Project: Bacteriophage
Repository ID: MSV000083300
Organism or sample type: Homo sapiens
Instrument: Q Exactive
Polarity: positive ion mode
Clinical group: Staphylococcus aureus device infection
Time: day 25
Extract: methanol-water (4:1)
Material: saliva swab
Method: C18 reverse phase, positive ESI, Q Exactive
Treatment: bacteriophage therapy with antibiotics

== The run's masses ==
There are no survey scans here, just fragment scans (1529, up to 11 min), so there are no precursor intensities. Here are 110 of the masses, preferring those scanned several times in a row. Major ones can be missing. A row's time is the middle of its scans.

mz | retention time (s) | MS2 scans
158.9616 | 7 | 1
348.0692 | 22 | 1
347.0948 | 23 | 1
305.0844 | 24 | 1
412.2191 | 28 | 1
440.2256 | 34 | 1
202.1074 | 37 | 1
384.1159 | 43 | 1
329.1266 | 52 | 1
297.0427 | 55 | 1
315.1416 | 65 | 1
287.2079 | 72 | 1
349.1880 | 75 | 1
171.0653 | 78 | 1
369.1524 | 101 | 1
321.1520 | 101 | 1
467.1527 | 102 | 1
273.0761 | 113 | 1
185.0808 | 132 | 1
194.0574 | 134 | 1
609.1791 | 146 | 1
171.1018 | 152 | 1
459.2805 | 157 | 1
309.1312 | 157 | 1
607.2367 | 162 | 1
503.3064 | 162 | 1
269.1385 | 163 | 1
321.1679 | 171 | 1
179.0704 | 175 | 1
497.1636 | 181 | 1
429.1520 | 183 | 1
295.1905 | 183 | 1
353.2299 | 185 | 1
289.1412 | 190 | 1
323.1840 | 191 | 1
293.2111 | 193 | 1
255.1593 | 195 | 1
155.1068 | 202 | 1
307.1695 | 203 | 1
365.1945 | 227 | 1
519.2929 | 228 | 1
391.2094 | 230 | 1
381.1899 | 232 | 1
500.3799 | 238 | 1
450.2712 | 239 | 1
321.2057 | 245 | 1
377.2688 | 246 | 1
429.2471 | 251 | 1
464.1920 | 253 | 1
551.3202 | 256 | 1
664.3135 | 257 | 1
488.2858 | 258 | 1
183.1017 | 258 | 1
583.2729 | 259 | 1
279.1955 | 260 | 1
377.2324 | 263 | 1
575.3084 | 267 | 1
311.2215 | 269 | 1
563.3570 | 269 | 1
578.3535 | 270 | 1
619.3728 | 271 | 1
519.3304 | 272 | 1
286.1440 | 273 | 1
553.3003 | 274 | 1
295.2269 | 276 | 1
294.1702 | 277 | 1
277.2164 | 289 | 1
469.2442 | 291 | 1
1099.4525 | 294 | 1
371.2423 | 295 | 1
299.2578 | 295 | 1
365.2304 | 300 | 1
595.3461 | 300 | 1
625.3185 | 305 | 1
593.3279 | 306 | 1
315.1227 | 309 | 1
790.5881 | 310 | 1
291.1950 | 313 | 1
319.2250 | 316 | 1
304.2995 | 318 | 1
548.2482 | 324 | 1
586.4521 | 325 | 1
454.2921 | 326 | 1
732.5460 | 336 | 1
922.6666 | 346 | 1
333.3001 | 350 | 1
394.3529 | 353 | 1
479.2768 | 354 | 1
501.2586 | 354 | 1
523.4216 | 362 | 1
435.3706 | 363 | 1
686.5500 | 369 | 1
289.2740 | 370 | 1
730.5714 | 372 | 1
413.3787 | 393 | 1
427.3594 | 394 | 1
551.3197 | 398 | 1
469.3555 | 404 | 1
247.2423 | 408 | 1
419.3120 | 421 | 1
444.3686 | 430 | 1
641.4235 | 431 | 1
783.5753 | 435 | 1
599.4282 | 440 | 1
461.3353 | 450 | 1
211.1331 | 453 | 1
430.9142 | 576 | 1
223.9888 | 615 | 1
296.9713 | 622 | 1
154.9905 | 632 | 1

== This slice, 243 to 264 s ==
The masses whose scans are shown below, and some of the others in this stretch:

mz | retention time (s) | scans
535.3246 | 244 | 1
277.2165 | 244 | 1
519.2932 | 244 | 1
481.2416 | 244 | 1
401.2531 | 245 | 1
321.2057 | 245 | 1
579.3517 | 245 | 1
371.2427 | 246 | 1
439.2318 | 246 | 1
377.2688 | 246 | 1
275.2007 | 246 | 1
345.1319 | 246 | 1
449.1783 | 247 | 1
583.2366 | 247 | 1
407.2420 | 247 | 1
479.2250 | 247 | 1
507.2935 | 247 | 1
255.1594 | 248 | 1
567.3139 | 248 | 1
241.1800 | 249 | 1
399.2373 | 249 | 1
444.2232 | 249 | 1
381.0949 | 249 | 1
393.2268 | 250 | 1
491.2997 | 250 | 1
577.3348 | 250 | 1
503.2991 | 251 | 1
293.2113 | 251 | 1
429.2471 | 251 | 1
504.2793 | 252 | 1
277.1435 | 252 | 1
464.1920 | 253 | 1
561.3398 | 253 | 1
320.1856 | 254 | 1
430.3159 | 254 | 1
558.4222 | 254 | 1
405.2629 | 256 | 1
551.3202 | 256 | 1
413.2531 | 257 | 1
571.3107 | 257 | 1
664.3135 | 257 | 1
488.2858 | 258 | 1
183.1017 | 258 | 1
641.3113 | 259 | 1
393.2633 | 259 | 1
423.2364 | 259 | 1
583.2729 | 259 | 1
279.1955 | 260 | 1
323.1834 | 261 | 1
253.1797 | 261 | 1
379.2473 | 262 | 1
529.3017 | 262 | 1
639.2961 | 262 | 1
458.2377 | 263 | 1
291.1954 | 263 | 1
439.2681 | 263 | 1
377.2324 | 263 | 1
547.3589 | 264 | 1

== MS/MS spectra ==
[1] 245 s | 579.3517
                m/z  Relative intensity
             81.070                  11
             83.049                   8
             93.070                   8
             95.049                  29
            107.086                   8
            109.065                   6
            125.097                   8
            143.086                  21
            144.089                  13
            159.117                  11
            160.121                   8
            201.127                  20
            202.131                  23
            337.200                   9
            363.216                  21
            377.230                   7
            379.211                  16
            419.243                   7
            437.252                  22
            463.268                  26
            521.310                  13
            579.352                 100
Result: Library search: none. No confident formula. Fragments with one fitting formula: 159.117 C12H15+, 143.086 C11H11+, 125.097 C8H13O+, 109.065 C7H9O+, 107.086 C8H11+, 95.049 C6H7O+, 93.070 C7H9+, 83.049 C5H7O+, 81.070 C6H9+.

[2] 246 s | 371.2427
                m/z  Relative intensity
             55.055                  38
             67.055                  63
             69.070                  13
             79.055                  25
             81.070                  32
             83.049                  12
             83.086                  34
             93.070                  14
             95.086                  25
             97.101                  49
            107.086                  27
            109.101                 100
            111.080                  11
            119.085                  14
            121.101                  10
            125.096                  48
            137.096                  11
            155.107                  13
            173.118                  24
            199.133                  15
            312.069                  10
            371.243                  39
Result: Ion C20H35O6+, likely [M+H]+ of C20H34O6; structure open. A better scan would help confirm this.
Peaks:
55.055: C4H7+
67.055: C5H7+
69.070: C5H9+
79.055: C6H7+
81.070: C6H9+
83.049: C5H7O+
83.086: C6H11+
93.070: C7H9+
95.086: C7H11+
97.101: C7H13+
107.086: C8H11+
109.101: C8H13+
111.080: C7H11O+
119.085: C9H11+
121.101: C9H13+
125.096: C8H13O+
137.096: C9H13O+
155.107: C9H15O2+
173.118: C9H17O3+ loss of C11H18O3
199.133: C11H19O3+ loss of C9H16O3
371.243: precursor

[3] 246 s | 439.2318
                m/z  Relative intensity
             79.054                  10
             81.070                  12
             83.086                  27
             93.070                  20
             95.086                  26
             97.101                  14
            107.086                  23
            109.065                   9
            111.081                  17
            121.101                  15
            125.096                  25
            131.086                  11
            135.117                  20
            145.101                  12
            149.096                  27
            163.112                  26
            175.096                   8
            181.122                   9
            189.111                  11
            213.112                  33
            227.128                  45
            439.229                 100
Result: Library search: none. Tentative formulas, best first: C23H35O8+, score 0.27. Fragments with one fitting formula: 163.112 C11H15O+, 149.096 C10H13O+, 145.101 C11H13+, 135.117 C10H15+, 131.086 C10H11+, 125.096 C8H13O+, 121.101 C9H13+, 111.081 C7H11O+, 109.065 C7H9O+, 107.086 C8H11+, 97.101 C7H13+, 95.086 C7H11+, 93.070 C7H9+, 83.086 C6H11+, 81.070 C6H9+, 79.054 C6H7+.

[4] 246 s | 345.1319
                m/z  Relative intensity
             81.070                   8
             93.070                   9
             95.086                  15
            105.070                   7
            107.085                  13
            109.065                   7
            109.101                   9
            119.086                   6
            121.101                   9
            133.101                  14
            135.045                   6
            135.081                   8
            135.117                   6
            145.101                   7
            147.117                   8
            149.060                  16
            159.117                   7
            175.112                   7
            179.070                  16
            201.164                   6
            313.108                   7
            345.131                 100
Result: Tentative composition C17H22NaO6+. This ion alone may not settle the call.
Peaks:
81.070: C6H9+
93.070: C7H9+
95.086: C7H11+
105.070: C8H9+
107.085: C8H11+
109.065: C7H9O+
109.101: C8H13+
119.086: C9H11+
121.101: C9H13+
133.101: C10H13+
135.045: C8H7O2+
135.081: C9H11O+
135.117: C10H15+
145.101: C11H13+
147.117: C11H15+ loss of C6H7NaO6
149.060: C9H9O2+ loss of C8H13NaO4
159.117: C12H15+ loss of C5H7NaO6
175.112: C12H15O+ loss of C5H7NaO5
179.070: C10H11O3+ loss of C7H11NaO3
345.131: precursor

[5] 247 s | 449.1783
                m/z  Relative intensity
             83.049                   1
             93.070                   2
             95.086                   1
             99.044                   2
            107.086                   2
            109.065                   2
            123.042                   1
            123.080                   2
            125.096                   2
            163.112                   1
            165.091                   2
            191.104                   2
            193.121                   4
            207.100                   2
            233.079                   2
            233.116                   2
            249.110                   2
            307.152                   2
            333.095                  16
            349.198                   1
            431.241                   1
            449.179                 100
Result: Tentative composition C21H30NaO9+. A better scan would help confirm this.
Peaks:
83.049: C5H7O+
93.070: C7H9+
95.086: C7H11+
99.044: C5H7O2+
107.086: C8H11+
109.065: C7H9O+
123.042: C5H8NaO2+
123.080: C8H11O+
125.096: C8H13O+
163.112: C11H15O+
165.091: C10H13O2+
191.104: C10H16NaO2+
193.121: C10H18NaO2+
207.100: C10H16NaO3+
233.079: C11H14NaO4+
233.116: C12H18NaO3+
249.110: C12H18NaO4+
307.152: C15H24NaO5+ loss of C6H6O4
333.095: C15H18NaO7+ loss of C6H12O2
349.198: C18H30NaO5+ loss of C3O4
449.179: precursor

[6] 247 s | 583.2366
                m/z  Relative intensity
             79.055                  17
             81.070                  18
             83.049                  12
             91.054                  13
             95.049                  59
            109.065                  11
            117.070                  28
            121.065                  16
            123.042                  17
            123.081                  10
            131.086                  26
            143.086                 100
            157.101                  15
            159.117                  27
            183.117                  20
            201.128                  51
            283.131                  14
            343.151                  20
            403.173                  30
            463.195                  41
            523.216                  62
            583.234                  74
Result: Tentative composition C26H40NaO13+.
Peaks:
79.055: C6H7+
81.070: C6H9+
83.049: C5H7O+
91.054: C7H7+
95.049: C6H7O+
109.065: C7H9O+
117.070: C9H9+
121.065: C8H9O+
123.042: C5H8NaO2+
123.081: C8H11O+
131.086: C10H11+
143.086: C11H11+
157.101: C12H13+
159.117: C12H15+
183.117: C14H15+
201.128: C14H17O+
283.131: C16H20NaO3+
343.151: C18H24NaO5+
403.173: C20H28NaO7+ loss of C6H12O6
463.195: C22H32NaO9+ loss of C4H8O4
523.216: C24H36NaO11+ loss of C2H4O2
583.234: precursor

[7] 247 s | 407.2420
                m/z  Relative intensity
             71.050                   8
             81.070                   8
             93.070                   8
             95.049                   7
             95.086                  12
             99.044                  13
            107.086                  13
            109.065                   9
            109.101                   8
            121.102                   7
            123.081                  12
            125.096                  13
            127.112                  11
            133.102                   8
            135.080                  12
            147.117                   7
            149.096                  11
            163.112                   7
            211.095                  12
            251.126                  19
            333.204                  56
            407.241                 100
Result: Tentative composition C21H36NaO6+. A better scan would help confirm this.
Peaks:
71.050: C4H7O+
81.070: C6H9+
93.070: C7H9+
95.049: C6H7O+
95.086: C7H11+
99.044: C5H7O2+
107.086: C8H11+
109.065: C7H9O+
109.101: C8H13+
121.102: C9H13+
123.081: C8H11O+
125.096: C8H13O+
127.112: C8H15O+
133.102: C10H13+
135.080: C9H11O+
147.117: C11H15+
149.096: C10H13O+
163.112: C11H15O+
211.095: C9H16NaO4+ loss of C12H20O2
251.126: C12H20NaO4+ loss of C9H16O2
333.204: C18H30NaO4+ loss of C3H6O2
407.241: precursor

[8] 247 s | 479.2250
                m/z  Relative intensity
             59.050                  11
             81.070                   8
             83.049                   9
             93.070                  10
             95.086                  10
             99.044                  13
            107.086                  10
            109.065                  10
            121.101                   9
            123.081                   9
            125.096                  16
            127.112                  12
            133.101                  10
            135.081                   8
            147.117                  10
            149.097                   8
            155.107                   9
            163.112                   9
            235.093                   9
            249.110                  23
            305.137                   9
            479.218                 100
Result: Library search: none. Tentative formulas, best first: C23H36NaO9+, score 0.28. Fragments with one fitting formula: 163.112 C11H15O+, 155.107 C9H15O2+, 149.097 C10H13O+, 147.117 C11H15+, 135.081 C9H11O+, 133.101 C10H13+, 127.112 C8H15O+, 125.096 C8H13O+, 123.081 C8H11O+, 121.101 C9H13+, 109.065 C7H9O+, 107.086 C8H11+, 99.044 C5H7O2+, 95.086 C7H11+, 93.070 C7H9+, 83.049 C5H7O+, 81.070 C6H9+, 59.050 C3H7O+.

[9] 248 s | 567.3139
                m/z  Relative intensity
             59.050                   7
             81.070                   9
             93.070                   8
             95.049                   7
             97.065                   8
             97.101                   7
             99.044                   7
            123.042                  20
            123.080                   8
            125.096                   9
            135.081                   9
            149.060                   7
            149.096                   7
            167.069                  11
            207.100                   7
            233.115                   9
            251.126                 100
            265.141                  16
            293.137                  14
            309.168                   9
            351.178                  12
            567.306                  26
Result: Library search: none. Tentative formulas, best first: C28H48NaO10+, score 0.28. Fragments with one fitting formula: 149.096 C10H13O+, 135.081 C9H11O+, 125.096 C8H13O+, 123.080 C8H11O+, 99.044 C5H7O2+, 97.101 C7H13+, 97.065 C6H9O+, 95.049 C6H7O+, 93.070 C7H9+, 81.070 C6H9+, 59.050 C3H7O+.

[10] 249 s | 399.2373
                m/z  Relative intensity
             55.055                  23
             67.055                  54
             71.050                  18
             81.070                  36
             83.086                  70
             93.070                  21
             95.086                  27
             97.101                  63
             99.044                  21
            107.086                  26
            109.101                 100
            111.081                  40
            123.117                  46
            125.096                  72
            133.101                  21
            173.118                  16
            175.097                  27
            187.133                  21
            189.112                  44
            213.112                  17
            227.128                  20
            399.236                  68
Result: Ion C21H35O7+, likely [M+H]+ of C21H34O7; structure open. A better scan would help confirm this.
Peaks:
55.055: C4H7+
67.055: C5H7+
71.050: C4H7O+
81.070: C6H9+
83.086: C6H11+
93.070: C7H9+
95.086: C7H11+
97.101: C7H13+
99.044: C5H7O2+
107.086: C8H11+
109.101: C8H13+
111.081: C7H11O+
123.117: C9H15+
125.096: C8H13O+
133.101: C10H13+
173.118: C9H17O3+
175.097: C8H15O4+
187.133: C10H19O3+
189.112: C9H17O4+
213.112: C11H17O4+ loss of C10H18O3
227.128: C12H19O4+ loss of C9H16O3
399.236: precursor

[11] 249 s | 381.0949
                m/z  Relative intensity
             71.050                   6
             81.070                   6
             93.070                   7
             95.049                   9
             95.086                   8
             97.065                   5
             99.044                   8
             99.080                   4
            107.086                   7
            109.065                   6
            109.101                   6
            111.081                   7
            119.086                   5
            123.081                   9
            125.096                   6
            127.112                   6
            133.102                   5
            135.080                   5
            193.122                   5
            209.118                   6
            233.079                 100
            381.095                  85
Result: Ion C19H18NaO7+, likely [M+Na]+ of C19H18O7; structure open. A better scan would help confirm this.
Peaks:
71.050: C4H7O+
81.070: C6H9+
93.070: C7H9+
95.049: C6H7O+
95.086: C7H11+
97.065: C6H9O+
99.044: C5H7O2+
99.080: C6H11O+
107.086: C8H11+
109.065: C7H9O+
109.101: C8H13+
111.081: C7H11O+
119.086: C9H11+
123.081: C8H11O+
125.096: C8H13O+
133.102: C10H13+
135.080: C9H11O+
233.079: C11H14NaO4+ loss of C8H4O3
381.095: precursor

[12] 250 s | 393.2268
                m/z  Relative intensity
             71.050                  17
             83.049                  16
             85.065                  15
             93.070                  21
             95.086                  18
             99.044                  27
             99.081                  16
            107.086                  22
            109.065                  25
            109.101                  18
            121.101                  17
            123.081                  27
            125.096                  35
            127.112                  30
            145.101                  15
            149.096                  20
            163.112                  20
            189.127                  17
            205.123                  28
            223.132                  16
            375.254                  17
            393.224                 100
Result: Ion C20H34NaO6+, likely [M+Na]+ of C20H34O6; structure open.
Peaks:
71.050: C4H7O+
83.049: C5H7O+
85.065: C5H9O+
93.070: C7H9+
95.086: C7H11+
99.044: C5H7O2+
99.081: C6H11O+
107.086: C8H11+
109.065: C7H9O+
109.101: C8H13+
121.101: C9H13+
123.081: C8H11O+
125.096: C8H13O+
127.112: C8H15O+
145.101: C11H13+
149.096: C10H13O+
163.112: C11H15O+
189.127: C13H17O+
205.123: C13H17O2+
223.132: C13H19O3+ loss of C7H15NaO3
393.224: precursor

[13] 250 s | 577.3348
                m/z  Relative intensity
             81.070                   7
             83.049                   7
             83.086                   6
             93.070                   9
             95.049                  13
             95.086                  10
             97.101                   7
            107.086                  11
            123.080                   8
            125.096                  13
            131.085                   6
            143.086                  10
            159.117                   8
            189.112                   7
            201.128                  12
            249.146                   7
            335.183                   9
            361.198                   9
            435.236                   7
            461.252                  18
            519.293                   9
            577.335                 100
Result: Tentative composition C30H50NaO9+. This ion alone may not settle the call.
Peaks:
81.070: C6H9+
83.049: C5H7O+
83.086: C6H11+
93.070: C7H9+
95.049: C6H7O+
95.086: C7H11+
97.101: C7H13+
107.086: C8H11+
123.080: C8H11O+
125.096: C8H13O+
131.085: C10H11+
143.086: C11H11+
159.117: C12H15+
189.112: C9H17O4+
201.128: C14H17O+
249.146: C13H22NaO3+
335.183: C17H28NaO5+
361.198: C19H30NaO5+
435.236: C22H36NaO7+ loss of C8H14O2
461.252: C24H38NaO7+ loss of C6H12O2
519.293: C27H44NaO8+ loss of C3H6O
577.335: precursor

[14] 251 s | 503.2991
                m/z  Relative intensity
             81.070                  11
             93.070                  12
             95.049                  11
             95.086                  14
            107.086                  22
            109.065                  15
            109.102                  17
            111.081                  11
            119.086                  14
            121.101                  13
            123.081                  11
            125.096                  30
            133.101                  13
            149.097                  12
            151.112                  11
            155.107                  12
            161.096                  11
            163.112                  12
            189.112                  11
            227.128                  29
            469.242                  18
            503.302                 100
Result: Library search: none. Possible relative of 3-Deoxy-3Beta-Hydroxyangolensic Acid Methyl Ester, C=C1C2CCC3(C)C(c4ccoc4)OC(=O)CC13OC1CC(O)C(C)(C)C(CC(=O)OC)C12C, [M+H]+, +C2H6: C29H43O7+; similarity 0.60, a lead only. Tentative formulas, best first: C29H43O7+, score 0.20. Fragments with one fitting formula: 163.112 C11H15O+, 155.107 C9H15O2+, 151.112 C10H15O+, 149.097 C10H13O+, 133.101 C10H13+, 125.096 C8H13O+, 123.081 C8H11O+, 121.101 C9H13+, 119.086 C9H11+, 111.081 C7H11O+, 109.102 C8H13+, 109.065 C7H9O+, 107.086 C8H11+, 95.086 C7H11+, 95.049 C6H7O+, 93.070 C7H9+, 81.070 C6H9+.

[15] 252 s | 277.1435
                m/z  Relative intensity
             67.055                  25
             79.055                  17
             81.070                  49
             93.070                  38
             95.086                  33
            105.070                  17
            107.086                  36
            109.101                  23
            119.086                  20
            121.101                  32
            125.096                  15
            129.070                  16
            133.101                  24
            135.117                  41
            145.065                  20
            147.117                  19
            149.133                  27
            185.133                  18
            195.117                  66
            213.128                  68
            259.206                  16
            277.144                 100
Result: The ion is C16H21O4+.
Peaks:
67.055: C5H7+
79.055: C6H7+ loss of C10H14O4
81.070: C6H9+ loss of C10H12O4
93.070: C7H9+ loss of C9H12O4
95.086: C7H11+ loss of C9H10O4
105.070: C8H9+ loss of C8H12O4
107.086: C8H11+ loss of C8H10O4
109.101: C8H13+ loss of C8H8O4
119.086: C9H11+ loss of C7H10O4
121.101: C9H13+ loss of C7H8O4
125.096: C8H13O+ loss of C8H8O3
129.070: C10H9+ loss of C6H12O4
133.101: C10H13+ loss of C6H8O4
135.117: C10H15+ loss of C6H6O4
145.065: C10H9O+ loss of C6H12O3
147.117: C11H15+ loss of C5H6O4
149.133: C11H17+ loss of C5H4O4
185.133: C14H17+ loss of C2H4O4
195.117: C15H15+
213.128: C15H17O+ loss of CH2O2 + H2O
277.144: precursor

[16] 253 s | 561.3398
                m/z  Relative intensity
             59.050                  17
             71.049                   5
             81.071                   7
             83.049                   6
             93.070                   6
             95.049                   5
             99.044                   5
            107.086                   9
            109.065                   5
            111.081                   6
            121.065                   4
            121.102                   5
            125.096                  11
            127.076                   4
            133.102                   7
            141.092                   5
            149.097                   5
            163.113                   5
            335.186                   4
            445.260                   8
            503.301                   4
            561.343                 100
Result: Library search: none. No confident formula. Fragments with one fitting formula: 141.092 C8H13O2+, 133.102 C10H13+, 127.076 C7H11O2+, 125.096 C8H13O+, 121.102 C9H13+, 121.065 C8H9O+, 111.081 C7H11O+, 109.065 C7H9O+, 107.086 C8H11+, 99.044 C5H7O2+, 95.049 C6H7O+, 93.070 C7H9+, 83.049 C5H7O+, 81.071 C6H9+, 71.049 C4H7O+, 59.050 C3H7O+.

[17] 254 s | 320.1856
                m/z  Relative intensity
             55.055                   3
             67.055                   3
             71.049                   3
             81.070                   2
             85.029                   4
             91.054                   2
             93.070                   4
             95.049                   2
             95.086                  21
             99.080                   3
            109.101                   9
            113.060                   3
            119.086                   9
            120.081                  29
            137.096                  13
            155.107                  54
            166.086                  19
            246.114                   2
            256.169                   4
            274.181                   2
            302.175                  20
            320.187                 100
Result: Ion C18H26NO4+, likely [M+H]+ of C18H25NO4; structure open.
Peaks:
55.055: C4H7+
67.055: C5H7+
71.049: C4H7O+
81.070: C6H9+
85.029: C4H5O2+
93.070: C7H9+
95.049: C6H7O+
95.086: C7H11+
99.080: C6H11O+
109.101: C8H13+
113.060: C6H9O2+
119.086: C9H11+
120.081: C8H10N+
137.096: C9H13O+ loss of C9H13NO3
155.107: C9H15O2+ loss of C9H11NO2
166.086: C9H12NO2+ loss of C9H14O2
256.169: C17H22NO+ loss of CH2O2 + H2O
274.181: C17H24NO2+ loss of CH2O2
302.175: C18H24NO3+ loss of H2O
320.187: precursor

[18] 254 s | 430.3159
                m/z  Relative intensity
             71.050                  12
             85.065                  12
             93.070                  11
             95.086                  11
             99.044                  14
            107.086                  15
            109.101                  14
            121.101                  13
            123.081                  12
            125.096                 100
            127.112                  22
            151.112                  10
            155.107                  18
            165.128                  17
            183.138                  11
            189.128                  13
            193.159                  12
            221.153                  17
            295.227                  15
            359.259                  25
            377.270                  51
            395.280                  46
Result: Ion C23H44NO6+, likely [M+NH4]+ of C23H40O6; structure open.
Peaks:
71.050: C4H7O+
85.065: C5H9O+
93.070: C7H9+
95.086: C7H11+
99.044: C5H7O2+
107.086: C8H11+
109.101: C8H13+
121.101: C9H13+
123.081: C8H11O+
125.096: C8H13O+
127.112: C8H15O+
151.112: C10H15O+
155.107: C9H15O2+
165.128: C11H17O+
183.138: C11H19O2+
189.128: C13H17O+
193.159: C13H21O+
221.153: C14H21O2+
295.227: C18H31O3+ loss of C5H13NO3
359.259: C23H35O3+
377.270: C23H37O4+ loss of 2 H2O + NH3
395.280: C23H39O5+ loss of H2O + NH3

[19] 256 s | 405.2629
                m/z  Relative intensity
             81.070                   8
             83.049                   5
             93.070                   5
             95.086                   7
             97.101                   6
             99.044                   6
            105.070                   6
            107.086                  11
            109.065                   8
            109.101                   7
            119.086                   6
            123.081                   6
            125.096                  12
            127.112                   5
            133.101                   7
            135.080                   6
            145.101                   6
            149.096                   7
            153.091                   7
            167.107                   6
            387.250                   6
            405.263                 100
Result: Best formula C24H36O5 as [M+H]+; not identified further.
Peaks:
81.070: C6H9+
83.049: C5H7O+
93.070: C7H9+
95.086: C7H11+
97.101: C7H13+
99.044: C5H7O2+
105.070: C8H9+
107.086: C8H11+
109.065: C7H9O+
109.101: C8H13+
119.086: C9H11+
123.081: C8H11O+
125.096: C8H13O+
127.112: C8H15O+
133.101: C10H13+
135.080: C9H11O+
145.101: C11H13+
149.096: C10H13O+
153.091: C9H13O2+
167.107: C10H15O2+
405.263: precursor

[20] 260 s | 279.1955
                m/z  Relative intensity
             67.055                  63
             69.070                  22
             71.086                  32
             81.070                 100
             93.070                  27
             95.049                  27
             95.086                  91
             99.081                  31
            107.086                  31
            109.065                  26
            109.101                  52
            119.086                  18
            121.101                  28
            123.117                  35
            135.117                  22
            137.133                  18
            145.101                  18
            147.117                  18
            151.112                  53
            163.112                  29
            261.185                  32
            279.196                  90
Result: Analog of FA 18:3;O; mass difference -16.0313, -CH4. That gives C17H26O3 ([M+H]+). Treat the relationship as a lead only.
Peaks:
67.055: C5H7+
69.070: C5H9+
71.086: C5H11+
81.070: C6H9+ loss of C11H18O3
93.070: C7H9+ loss of C10H18O3
95.049: C6H7O+ loss of C11H20O2
95.086: C7H11+ loss of C10H16O3
99.081: C6H11O+ loss of C11H16O2
107.086: C8H11+ loss of C9H16O3
109.065: C7H9O+ loss of C10H18O2
109.101: C8H13+ loss of C9H14O3
119.086: C9H11+ loss of C8H16O3
121.101: C9H13+ loss of C8H14O3
123.117: C9H15+ loss of C8H12O3
135.117: C10H15+ loss of C7H12O3
145.101: C11H13+ loss of C6H14O3
147.117: C11H15+ loss of C6H12O3
151.112: C10H15O+ loss of C7H12O2
163.112: C11H15O+ loss of C6H12O2
261.185: C17H25O2+ loss of H2O
279.196: precursor

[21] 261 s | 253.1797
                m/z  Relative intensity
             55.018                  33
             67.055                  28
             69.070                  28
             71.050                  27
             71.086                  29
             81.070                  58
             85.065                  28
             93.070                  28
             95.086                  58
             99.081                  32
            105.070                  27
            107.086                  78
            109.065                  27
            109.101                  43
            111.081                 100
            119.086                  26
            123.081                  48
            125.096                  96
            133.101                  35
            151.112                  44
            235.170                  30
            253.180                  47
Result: Ion C15H25O3+, likely [M+H]+ of C15H24O3; structure open.
Peaks:
55.018: C3H3O+ loss of C12H22O2
67.055: C5H7+ loss of C10H18O3
69.070: C5H9+ loss of C10H16O3
71.050: C4H7O+ loss of C11H18O2
71.086: C5H11+ loss of C10H14O3
81.070: C6H9+ loss of C9H16O3
85.065: C5H9O+ loss of C10H16O2
93.070: C7H9+ loss of C8H16O3
95.086: C7H11+ loss of C8H14O3
99.081: C6H11O+ loss of C9H14O2
105.070: C8H9+ loss of C7H16O3
107.086: C8H11+ loss of C7H14O3
109.065: C7H9O+ loss of C8H16O2
109.101: C8H13+ loss of C7H12O3
111.081: C7H11O+ loss of C8H14O2
119.086: C9H11+ loss of C6H14O3
123.081: C8H11O+ loss of C7H14O2
125.096: C8H13O+ loss of C7H12O2
133.101: C10H13+ loss of C5H12O3
151.112: C10H15O+ loss of C5H10O2
235.170: C15H23O2+ loss of H2O
253.180: precursor

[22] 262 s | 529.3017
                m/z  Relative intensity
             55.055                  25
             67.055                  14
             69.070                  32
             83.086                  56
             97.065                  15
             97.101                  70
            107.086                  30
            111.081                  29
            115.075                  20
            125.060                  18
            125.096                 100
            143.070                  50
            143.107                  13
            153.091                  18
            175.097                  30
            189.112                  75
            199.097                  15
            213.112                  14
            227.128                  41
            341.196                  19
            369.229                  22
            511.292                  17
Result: Tentative composition C27H45O10+. This ion alone may not settle the call.
Peaks:
55.055: C4H7+
67.055: C5H7+
69.070: C5H9+
83.086: C6H11+
97.065: C6H9O+
97.101: C7H13+
107.086: C8H11+
111.081: C7H11O+
115.075: C6H11O2+
125.060: C7H9O2+
125.096: C8H13O+
143.070: C7H11O3+
143.107: C8H15O2+
153.091: C9H13O2+
175.097: C8H15O4+
189.112: C9H17O4+
199.097: C10H15O4+
213.112: C11H17O4+
227.128: C12H19O4+
341.196: C18H29O6+ loss of C9H16O4
369.229: C20H33O6+ loss of C7H12O4
511.292: C27H43O9+ loss of H2O

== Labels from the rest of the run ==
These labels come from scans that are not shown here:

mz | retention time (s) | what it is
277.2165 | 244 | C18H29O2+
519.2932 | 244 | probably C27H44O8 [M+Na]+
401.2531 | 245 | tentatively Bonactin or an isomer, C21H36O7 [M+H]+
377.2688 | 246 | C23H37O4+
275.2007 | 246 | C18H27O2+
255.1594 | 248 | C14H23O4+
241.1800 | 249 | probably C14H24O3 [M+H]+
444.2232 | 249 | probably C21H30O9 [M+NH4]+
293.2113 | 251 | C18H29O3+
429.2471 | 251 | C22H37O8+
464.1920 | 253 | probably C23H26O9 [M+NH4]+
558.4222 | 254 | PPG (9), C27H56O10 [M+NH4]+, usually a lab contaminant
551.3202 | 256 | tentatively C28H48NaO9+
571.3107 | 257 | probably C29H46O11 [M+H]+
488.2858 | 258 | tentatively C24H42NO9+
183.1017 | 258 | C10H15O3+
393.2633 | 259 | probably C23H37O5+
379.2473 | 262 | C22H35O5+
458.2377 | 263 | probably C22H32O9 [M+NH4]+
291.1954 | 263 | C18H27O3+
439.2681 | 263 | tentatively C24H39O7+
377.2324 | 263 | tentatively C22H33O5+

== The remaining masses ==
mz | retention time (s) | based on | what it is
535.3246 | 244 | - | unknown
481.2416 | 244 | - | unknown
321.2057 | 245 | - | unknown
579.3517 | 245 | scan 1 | unknown
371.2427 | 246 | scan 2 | probably C20H34O6 [M+H]+
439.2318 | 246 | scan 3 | unknown
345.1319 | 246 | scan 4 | tentatively C17H22NaO6+
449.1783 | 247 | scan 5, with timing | probably [M+Na]+ of the molecule that gives 444.2232 (C21H30O9)
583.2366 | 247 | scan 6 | tentatively C26H40NaO13+
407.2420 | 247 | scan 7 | tentatively C21H36NaO6+
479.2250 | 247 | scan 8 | unknown
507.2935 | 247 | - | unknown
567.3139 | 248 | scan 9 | unknown
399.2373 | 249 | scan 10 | probably C21H34O7 [M+H]+
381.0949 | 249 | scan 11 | probably C19H18O7 [M+Na]+
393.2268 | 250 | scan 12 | probably C20H34O6 [M+Na]+
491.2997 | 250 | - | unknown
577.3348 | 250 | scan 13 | tentatively C30H50NaO9+
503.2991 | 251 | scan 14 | unknown
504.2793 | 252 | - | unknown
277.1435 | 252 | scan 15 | C16H21O4+
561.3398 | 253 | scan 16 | unknown
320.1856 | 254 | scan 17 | probably C18H25NO4 [M+H]+
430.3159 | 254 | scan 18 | probably C23H40O6 [M+NH4]+
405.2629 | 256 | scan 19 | probably C24H36O5 [M+H]+
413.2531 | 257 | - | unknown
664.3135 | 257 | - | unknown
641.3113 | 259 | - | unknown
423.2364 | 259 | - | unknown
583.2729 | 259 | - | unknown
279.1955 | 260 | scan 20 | probably C17H26O3 [M+H]+
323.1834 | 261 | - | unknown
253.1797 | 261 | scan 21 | probably C15H24O3 [M+H]+
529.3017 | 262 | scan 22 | tentatively C27H45O10+
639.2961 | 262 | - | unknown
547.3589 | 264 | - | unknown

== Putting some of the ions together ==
- At 249 s, 2 masses probably come from one molecule, C21H30O9: 444.2232 [M+NH4]+ and 449.1783 [M+Na]+.